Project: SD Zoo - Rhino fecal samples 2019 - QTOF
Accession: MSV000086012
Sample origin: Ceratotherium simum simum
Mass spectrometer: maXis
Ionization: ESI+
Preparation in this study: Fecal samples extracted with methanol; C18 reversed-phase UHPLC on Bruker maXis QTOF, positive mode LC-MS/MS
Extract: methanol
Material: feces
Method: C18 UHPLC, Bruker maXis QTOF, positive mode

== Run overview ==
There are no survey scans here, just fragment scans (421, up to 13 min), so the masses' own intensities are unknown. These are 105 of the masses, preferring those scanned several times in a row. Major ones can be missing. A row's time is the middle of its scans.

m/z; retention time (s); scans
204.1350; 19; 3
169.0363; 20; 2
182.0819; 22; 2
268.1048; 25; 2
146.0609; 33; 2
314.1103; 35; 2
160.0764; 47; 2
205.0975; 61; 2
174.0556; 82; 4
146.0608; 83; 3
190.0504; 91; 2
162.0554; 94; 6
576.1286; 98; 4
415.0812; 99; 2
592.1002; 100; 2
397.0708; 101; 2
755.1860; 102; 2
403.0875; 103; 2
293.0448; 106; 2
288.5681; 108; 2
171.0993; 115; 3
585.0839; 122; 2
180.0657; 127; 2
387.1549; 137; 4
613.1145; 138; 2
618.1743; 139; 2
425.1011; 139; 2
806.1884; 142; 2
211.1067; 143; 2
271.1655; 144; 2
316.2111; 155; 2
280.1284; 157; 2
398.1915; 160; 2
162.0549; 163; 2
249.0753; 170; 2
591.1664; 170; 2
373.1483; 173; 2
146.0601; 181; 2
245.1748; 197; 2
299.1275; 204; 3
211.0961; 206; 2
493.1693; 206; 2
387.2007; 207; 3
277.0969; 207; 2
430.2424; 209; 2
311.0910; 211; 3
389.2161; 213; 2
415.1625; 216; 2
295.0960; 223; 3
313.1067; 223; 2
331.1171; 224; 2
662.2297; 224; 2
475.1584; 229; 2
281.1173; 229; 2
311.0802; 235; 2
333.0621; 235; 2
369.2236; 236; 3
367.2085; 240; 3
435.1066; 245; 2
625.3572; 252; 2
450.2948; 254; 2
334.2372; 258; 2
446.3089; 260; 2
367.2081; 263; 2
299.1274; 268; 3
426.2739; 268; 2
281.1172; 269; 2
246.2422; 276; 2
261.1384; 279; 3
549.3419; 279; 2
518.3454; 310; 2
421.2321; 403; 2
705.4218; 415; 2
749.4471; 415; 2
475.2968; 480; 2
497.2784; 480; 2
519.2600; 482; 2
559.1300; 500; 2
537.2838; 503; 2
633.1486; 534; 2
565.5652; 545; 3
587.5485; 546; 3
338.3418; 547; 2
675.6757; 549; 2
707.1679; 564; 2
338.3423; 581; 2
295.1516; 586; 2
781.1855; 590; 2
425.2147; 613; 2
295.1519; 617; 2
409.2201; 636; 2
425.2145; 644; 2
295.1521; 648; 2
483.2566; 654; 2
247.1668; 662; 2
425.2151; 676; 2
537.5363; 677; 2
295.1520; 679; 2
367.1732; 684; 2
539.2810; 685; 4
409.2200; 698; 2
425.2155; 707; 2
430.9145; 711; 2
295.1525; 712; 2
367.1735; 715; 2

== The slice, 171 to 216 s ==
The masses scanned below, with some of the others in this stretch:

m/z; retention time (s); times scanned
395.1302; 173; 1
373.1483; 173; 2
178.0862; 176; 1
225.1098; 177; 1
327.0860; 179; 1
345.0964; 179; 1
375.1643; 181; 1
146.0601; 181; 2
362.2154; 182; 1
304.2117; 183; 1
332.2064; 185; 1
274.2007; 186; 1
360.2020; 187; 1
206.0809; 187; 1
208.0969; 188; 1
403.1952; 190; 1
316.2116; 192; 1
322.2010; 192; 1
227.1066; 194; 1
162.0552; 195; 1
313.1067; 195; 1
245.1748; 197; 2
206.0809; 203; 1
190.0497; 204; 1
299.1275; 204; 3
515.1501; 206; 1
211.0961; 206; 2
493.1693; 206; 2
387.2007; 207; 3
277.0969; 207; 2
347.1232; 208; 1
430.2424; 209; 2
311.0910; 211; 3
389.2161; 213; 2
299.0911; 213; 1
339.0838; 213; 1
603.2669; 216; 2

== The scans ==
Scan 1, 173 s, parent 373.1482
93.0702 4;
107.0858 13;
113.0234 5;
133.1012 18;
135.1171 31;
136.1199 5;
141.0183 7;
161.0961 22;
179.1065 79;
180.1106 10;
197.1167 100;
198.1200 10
Ion C17H25O9+, likely [M+H]+ of C17H24O9; structure open. (p = 0.96).
Peak formulas, by exact mass:
  197.1167 = C11H17O3+
  179.1065 = C11H15O2+
  161.0961 = C11H13O+
  141.0183 = C6H5O4+
  135.1171 = C10H15+
  133.1012 = C10H13+
  113.0234 = C5H5O3+
  107.0858 = C8H11+
  93.0702 = C7H9+
Structure candidates for C17H24O9 [M+H]+, most likely first:
  CC1(C)CC(OC2OC(C(=O)O)C(O)C(O)C2O)CC2(C)OC(=O)C=C12 (in silico) (0.16)
  something else (0.84)

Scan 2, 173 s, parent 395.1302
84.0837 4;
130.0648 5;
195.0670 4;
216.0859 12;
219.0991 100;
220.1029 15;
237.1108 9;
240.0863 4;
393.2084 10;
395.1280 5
Comes out with scan 1, and the two masses fit one molecule, C17H24O9, as [M+H]+ there and [M+Na]+ here. The ion is then C17H24NaO9+.
Peak formulas, by exact mass:
  395.1280 = C17H24NaO9+ precursor
  237.1108 = C11H18NaO4+
  219.0991 = C11H16NaO3+
  195.0670 = C10H11O4+

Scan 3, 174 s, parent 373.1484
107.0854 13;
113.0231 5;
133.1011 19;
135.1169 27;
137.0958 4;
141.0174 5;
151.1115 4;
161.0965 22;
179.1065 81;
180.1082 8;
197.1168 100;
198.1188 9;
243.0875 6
Ion C17H25O9+, likely [M+H]+ of C17H24O9; structure open. (p = 0.97).
Peak formulas, by exact mass:
  243.0875 = C11H15O6+
  197.1168 = C11H17O3+
  179.1065 = C11H15O2+
  161.0965 = C11H13O+
  151.1115 = C10H15O+
  137.0958 = C9H13O+
  135.1169 = C10H15+
  133.1011 = C10H13+
  113.0231 = C5H5O3+
  107.0854 = C8H11+
Structure candidates for C17H24O9 [M+H]+, most likely first:
  CC1(C)CC(OC2OC(C(=O)O)C(O)C(O)C2O)CC2(C)OC(=O)C=C12 (in silico) (0.16)
  something else (0.84)

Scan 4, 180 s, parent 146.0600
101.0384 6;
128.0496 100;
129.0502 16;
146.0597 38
Composition C9H8NO+; not identified further. (p = 1.00).
Peak formulas, by exact mass:
  146.0597 = C9H8NO+ precursor
  128.0496 = C9H6N+
  101.0384 = C8H5+

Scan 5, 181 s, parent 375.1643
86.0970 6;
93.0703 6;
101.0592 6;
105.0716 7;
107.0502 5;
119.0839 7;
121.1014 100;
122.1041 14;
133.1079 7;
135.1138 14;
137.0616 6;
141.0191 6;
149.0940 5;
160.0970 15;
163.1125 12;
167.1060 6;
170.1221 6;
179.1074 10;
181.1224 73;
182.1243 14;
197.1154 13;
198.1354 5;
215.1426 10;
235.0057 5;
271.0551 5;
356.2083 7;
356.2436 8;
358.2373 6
Ion C17H27O9+, likely [M+H]+ of C17H26O9; structure open. (p = 0.79). Class: Fatty Acyls.
Peak formulas, by exact mass:
  215.1426 = C15H19O+
  181.1224 = C11H17O2+
  179.1074 = C11H15O2+
  167.1060 = C10H15O2+
  163.1125 = C11H15O+
  141.0191 = C6H5O4+
  121.1014 = C9H13+
  107.0502 = C7H7O+
  101.0592 = C5H9O2+
  93.0703 = C7H9+
Structure candidates for C17H26O9 [M+H]+, most likely first:
  COC(=O)C1C(C=C(C)COC2OC(C(=O)O)C(O)C(O)C2O)C1(C)C (0.39)
  something else (0.61)

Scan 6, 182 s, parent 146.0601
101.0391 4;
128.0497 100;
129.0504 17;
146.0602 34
Composition C9H8NO+; not identified further. (p = 1.00).
Peak formulas, by exact mass:
  146.0602 = C9H8NO+ precursor
  128.0497 = C9H6N+
  101.0391 = C8H5+

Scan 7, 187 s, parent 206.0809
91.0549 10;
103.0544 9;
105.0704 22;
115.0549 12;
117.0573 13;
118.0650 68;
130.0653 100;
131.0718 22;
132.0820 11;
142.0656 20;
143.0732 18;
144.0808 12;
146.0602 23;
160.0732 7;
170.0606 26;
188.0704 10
Level 2: Indolelactic acid | C11H11NO3 | [M+H]+ | O=C(O)C(O)Cc1c[nH]c2ccccc12 Stereochemistry is not determined.
Peak formulas, by exact mass:
  188.0704 = C11H10NO2+
  170.0606 = C11H8NO+
  146.0602 = C9H8NO+
  144.0808 = C10H10N+
  143.0732 = C10H9N+•
  142.0656 = C10H8N+
  132.0820 = C9H10N+ (piece *Cc1c[nH]c2ccccc12)
  130.0653 = C9H8N+ indolylmethyl (quinolinium)
  118.0650 = C8H8N+ (piece *c1c[nH]c2ccccc12)
  117.0573 = C8H7N+•
  115.0549 = C9H7+
  105.0704 = C8H9+
  103.0544 = C8H7+
  91.0549 = C7H7+

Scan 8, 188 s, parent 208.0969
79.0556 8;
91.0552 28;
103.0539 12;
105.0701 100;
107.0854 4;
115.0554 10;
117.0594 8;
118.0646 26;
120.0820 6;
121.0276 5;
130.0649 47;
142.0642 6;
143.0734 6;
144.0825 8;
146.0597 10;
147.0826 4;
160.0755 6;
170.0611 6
Ion C11H14NO3+, likely [M+H]+ of C11H13NO3; structure open. (p = 0.81).
Peak formulas, by exact mass:
  160.0755 = C10H10NO+
  146.0597 = C9H8NO+
  130.0649 = C9H8N+
  121.0276 = C7H5O2+
  120.0820 = C8H10N+
  118.0646 = C8H8N+
  115.0554 = C9H7+
  107.0854 = C8H11+
  105.0701 = C8H9+
  103.0539 = C8H7+
  91.0552 = C7H7+
  79.0556 = C6H7+

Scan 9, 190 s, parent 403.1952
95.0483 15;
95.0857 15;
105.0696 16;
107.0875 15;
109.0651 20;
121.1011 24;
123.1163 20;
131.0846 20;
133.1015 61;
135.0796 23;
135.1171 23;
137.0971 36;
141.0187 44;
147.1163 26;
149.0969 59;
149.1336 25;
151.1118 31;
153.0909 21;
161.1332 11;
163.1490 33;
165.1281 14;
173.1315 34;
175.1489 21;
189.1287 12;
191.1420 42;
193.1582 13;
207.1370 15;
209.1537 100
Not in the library, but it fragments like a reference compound (CC(=O)CCC1=C(C)C(OC2OC(CO)C(O)C(O)C2O)C(O)CC1(C)C) offset by +13.9793 = +O -H2. Likely C19H30O9, observed as [M+H]+. The formula is firmer than the structure.
Peak formulas, by exact mass:
  209.1537 = C13H21O2+
  163.1490 = C12H19+
  153.0909 = C9H13O2+
  151.1118 = C10H15O+
  149.1336 = C11H17+
  149.0969 = C10H13O+
  147.1163 = C11H15+
  141.0187 = C6H5O4+
  137.0971 = C9H13O+
  135.1171 = C10H15+
  133.1015 = C10H13+
  123.1163 = C9H15+
  121.1011 = C9H13+
  109.0651 = C7H9O+
  105.0696 = C8H9+
  95.0857 = C7H11+
  95.0483 = C6H7O+

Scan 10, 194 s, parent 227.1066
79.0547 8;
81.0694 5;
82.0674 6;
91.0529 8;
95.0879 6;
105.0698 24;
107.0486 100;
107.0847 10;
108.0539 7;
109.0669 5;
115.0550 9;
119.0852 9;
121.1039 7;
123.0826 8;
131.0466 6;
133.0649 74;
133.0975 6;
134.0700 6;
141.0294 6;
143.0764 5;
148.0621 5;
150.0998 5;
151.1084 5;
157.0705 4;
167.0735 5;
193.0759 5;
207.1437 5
Ion C15H15O2+, likely [M+H]+ of C15H14O2; structure open. (p = 0.79).
Peak formulas, by exact mass:
  133.0649 = C9H9O+
  119.0852 = C9H11+
  115.0550 = C9H7+
  107.0847 = C8H11+
  107.0486 = C7H7O+
  105.0698 = C8H9+
  81.0694 = C6H9+
  79.0547 = C6H7+

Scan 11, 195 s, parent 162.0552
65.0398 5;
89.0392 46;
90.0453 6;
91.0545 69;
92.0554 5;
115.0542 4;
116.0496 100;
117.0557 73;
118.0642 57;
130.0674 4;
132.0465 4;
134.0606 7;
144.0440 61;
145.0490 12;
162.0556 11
Indole-3-carboxylic acid, C9H7NO2, [M+H]+, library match (level 2). SMILES O=C(O)c1c[nH]c2ccccc12.
Peak formulas, by exact mass:
  162.0556 = C9H8NO2+ precursor
  144.0440 = C9H6NO+
  116.0496 = C8H6N+
  91.0545 = C7H7+
  89.0392 = C7H5+
  65.0398 = C5H5+

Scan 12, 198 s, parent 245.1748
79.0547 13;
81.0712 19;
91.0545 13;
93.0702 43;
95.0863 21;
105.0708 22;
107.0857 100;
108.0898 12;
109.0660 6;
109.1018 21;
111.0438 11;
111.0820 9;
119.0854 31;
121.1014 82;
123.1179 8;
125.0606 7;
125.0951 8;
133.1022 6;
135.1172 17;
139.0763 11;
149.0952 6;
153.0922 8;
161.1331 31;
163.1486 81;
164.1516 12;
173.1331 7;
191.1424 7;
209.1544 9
Ion C13H25O4+, likely [M+H]+ of C13H24O4; structure open. (p = 0.95).
Peak formulas, by exact mass:
  209.1544 = C13H21O2+
  191.1424 = C13H19O+
  173.1331 = C13H17+
  163.1486 = C12H19+
  161.1331 = C12H17+
  135.1172 = C10H15+
  133.1022 = C10H13+
  125.0606 = C7H9O2+
  123.1179 = C9H15+
  121.1014 = C9H13+
  119.0854 = C9H11+
  111.0438 = C6H7O2+
  109.1018 = C8H13+
  109.0660 = C7H9O+
  107.0857 = C8H11+
  105.0708 = C8H9+
  95.0863 = C7H11+
  93.0702 = C7H9+
  91.0545 = C7H7+
  81.0712 = C6H9+
  79.0547 = C6H7+

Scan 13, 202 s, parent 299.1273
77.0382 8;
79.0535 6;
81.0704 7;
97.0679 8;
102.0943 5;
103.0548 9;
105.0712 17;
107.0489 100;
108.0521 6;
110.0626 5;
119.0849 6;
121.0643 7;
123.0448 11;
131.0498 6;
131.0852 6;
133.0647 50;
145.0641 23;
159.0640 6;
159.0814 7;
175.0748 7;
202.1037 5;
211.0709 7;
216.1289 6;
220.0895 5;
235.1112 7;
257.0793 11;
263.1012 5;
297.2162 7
[M+H]+ of C18H18O4: Enterolactone, O=C1OCC(Cc2cccc(O)c2)C1Cc1cccc(O)c1, or an isomer much like it. (p = 0.93).
Peak formulas, by exact mass:
  235.1112 = C17H15O+
  175.0748 = C11H11O2+
  159.0814 = C11H11O+
  145.0641 = C10H9O+
  133.0647 = C9H9O+
  131.0852 = C10H11+
  131.0498 = C9H7O+
  123.0448 = C7H7O2+
  121.0643 = C8H9O+
  119.0849 = C9H11+
  107.0489 = C7H7O+
  105.0712 = C8H9+
  103.0548 = C8H7+
  81.0704 = C6H9+
  79.0535 = C6H7+
  77.0382 = C6H5+
Structure candidates for C18H18O4 [M+H]+, most likely first:
  Enterolactone, O=C1OCC(Cc2cccc(O)c2)C1Cc1cccc(O)c1 (0.48)
  3,4-bis[(4-hydroxyphenyl)methyl]oxolan-2-one, O=C1OCC(Cc2ccc(O)cc2)C1Cc1ccc(O)cc1 (0.06)
  something else (0.46)

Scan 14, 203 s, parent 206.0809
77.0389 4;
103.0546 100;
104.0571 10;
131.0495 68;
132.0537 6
Composition C11H12NO3+; not identified further. (p = 0.92).
Peak formulas, by exact mass:
  131.0495 = C9H7O+
  103.0546 = C8H7+
  77.0389 = C6H5+

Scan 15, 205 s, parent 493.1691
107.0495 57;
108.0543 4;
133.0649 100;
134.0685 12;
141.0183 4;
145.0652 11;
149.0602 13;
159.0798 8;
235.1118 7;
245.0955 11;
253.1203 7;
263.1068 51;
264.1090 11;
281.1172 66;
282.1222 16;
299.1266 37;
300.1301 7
Ion C24H29O11+, likely [M+H]+ of C24H28O11; structure open. (p = 0.98).
Peak formulas, by exact mass:
  299.1266 = C18H19O4+
  281.1172 = C18H17O3+
  263.1068 = C18H15O2+
  245.0955 = C18H13O+
  235.1118 = C17H15O+
  159.0798 = C11H11O+
  149.0602 = C9H9O2+
  145.0652 = C10H9O+
  141.0183 = C6H5O4+
  133.0649 = C9H9O+
  107.0495 = C7H7O+

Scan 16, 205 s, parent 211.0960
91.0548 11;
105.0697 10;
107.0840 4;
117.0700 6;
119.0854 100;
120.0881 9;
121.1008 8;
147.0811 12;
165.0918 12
Ion C11H15O4+, likely [M+H]+ of C11H14O4; structure open. (p = 0.95).
Peak formulas, by exact mass:
  165.0918 = C10H13O2+
  147.0811 = C10H11O+
  121.1008 = C9H13+
  119.0854 = C9H11+
  117.0700 = C9H9+
  105.0697 = C8H9+
  91.0548 = C7H7+

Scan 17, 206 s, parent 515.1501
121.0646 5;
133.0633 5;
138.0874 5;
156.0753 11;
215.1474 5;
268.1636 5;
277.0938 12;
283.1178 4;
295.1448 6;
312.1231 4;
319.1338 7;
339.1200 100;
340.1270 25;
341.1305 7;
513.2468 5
Elutes with scan 15, and together they fit one molecule, C24H28O11, as [M+H]+ there and [M+Na]+ here. So this ion is probably C24H28NaO11+.
Peak formulas, by exact mass:
  340.1270 = C18H21NaO5+•
  339.1200 = C18H20NaO5+
  319.1338 = C21H19O3+
  277.0938 = C11H17O8+
  133.0633 = C7H10NaO+
  121.0646 = C8H9O+

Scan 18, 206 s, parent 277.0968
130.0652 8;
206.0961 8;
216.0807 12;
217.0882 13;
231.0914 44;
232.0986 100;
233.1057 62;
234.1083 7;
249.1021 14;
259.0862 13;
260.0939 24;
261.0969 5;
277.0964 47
Ion C17H13N2O2+, likely [M+H]+ of C17H12N2O2; structure open. (p = 0.84).
Peak formulas, by exact mass:
  277.0964 = C17H13N2O2+ precursor
  260.0939 = C17H12N2O+•
  259.0862 = C17H11N2O+
  249.1021 = C16H13N2O+
  232.0986 = C16H12N2+•
  231.0914 = C16H11N2+
  217.0882 = C16H11N+•
  216.0807 = C16H10N+
  206.0961 = C15H12N+
  130.0652 = C9H8N+

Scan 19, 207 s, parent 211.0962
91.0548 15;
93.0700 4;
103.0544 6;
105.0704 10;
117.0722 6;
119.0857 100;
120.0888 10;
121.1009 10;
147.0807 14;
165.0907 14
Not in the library, but it fragments like Piliformic-acid (CCCCCC=C(C(=O)O)C(C)C(=O)O) offset by -4.0313 = -H4. Ion C11H15O4+, neutral C11H14O4. Treat the relationship as a lead only.
Peak formulas, by exact mass:
  147.0807 = C10H11O+
  119.0857 = C9H11+
  105.0704 = C8H9+
  103.0544 = C8H7+
  91.0548 = C7H7+

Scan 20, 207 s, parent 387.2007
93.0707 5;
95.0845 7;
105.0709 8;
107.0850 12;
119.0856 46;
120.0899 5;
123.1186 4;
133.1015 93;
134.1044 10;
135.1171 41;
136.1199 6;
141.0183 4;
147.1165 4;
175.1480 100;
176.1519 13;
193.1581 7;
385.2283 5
Ion C19H31O8+, likely [M+H]+ of C19H30O8; structure open. (p = 0.82).
Peak formulas, by exact mass:
  193.1581 = C13H21O+
  175.1480 = C13H19+
  147.1165 = C11H15+
  141.0183 = C6H5O4+
  135.1171 = C10H15+
  133.1015 = C10H13+
  119.0856 = C9H11+
  107.0850 = C8H11+
  105.0709 = C8H9+
  93.0707 = C7H9+

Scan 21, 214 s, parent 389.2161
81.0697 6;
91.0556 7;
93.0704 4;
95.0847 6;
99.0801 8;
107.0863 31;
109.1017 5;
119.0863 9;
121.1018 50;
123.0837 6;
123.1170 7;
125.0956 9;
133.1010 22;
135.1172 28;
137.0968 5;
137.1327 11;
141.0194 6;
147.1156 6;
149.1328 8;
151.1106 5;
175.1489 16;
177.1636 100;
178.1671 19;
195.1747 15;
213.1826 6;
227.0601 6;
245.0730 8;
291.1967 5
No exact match. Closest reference: Linarionoside B, CC1=C(CCC(C)OC2OC(CO)C(O)C(O)C2O)C(C)(C)CC(O)C1 ([M+H]+ 375.2377), shifted by +13.9793 (+O -H2). Formula C19H32O8, [M+H]+. The formula is firmer than the structure.
Peak formulas, by exact mass:
  195.1747 = C13H23O+
  177.1636 = C13H21+
  149.1328 = C11H17+
  141.0194 = C6H5O4+
  137.1327 = C10H17+
  137.0968 = C9H13O+
  135.1172 = C10H15+
  133.1010 = C10H13+
  125.0956 = C8H13O+
  123.1170 = C9H15+
  121.1018 = C9H13+
  119.0863 = C9H11+
  109.1017 = C8H13+
  107.0863 = C8H11+
  99.0801 = C6H11O+
  95.0847 = C7H11+
  93.0704 = C7H9+
  91.0556 = C7H7+
  81.0697 = C6H9+

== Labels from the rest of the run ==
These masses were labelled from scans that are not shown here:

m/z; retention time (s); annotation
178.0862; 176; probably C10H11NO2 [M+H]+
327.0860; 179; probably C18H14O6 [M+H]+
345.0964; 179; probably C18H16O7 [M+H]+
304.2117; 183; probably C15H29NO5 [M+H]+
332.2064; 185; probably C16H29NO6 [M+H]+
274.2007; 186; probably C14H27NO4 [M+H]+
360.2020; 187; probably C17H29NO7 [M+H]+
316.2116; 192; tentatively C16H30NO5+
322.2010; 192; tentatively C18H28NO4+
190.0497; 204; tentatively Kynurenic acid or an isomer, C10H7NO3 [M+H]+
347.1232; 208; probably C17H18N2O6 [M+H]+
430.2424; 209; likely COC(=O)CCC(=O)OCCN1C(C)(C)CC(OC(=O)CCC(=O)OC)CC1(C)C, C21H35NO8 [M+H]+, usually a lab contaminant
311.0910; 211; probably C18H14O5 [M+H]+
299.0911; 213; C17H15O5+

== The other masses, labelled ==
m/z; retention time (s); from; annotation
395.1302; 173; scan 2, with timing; probably [M+Na]+ of the molecule that gives 373.1483 (C17H24O9)
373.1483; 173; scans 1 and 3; probably C17H24O9 [M+H]+
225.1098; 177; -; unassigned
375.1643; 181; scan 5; probably C17H26O9 [M+H]+
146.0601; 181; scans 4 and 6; C9H8NO+
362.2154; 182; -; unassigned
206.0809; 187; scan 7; putatively Indolelactic acid, C11H11NO3 [M+H]+
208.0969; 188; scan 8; probably C11H13NO3 [M+H]+
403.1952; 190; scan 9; probably C19H30O9 [M+H]+
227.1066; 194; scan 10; probably C15H14O2 [M+H]+
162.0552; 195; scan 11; putatively Indole-3-carboxylic acid, C9H7NO2 [M+H]+
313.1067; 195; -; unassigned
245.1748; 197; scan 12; probably C13H24O4 [M+H]+
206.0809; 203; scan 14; C11H12NO3+
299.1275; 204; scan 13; Enterolactone or an isomer, C18H18O4 [M+H]+
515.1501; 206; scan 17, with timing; probably [M+Na]+ of the molecule that gives 493.1693 (C24H28O11)
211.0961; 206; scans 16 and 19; probably C11H14O4 [M+H]+
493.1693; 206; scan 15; probably C24H28O11 [M+H]+
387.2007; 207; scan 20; probably C19H30O8 [M+H]+
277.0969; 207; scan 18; probably C17H12N2O2 [M+H]+
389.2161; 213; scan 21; probably C19H32O8 [M+H]+
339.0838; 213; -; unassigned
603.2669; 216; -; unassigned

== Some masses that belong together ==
- At 173 s, 2 masses probably come from one molecule, C17H24O9: 373.1483 [M+H]+ and 395.1302 [M+Na]+.
- At 206 s, 2 masses probably come from one molecule, C24H28O11: 493.1693 [M+H]+ and 515.1501 [M+Na]+.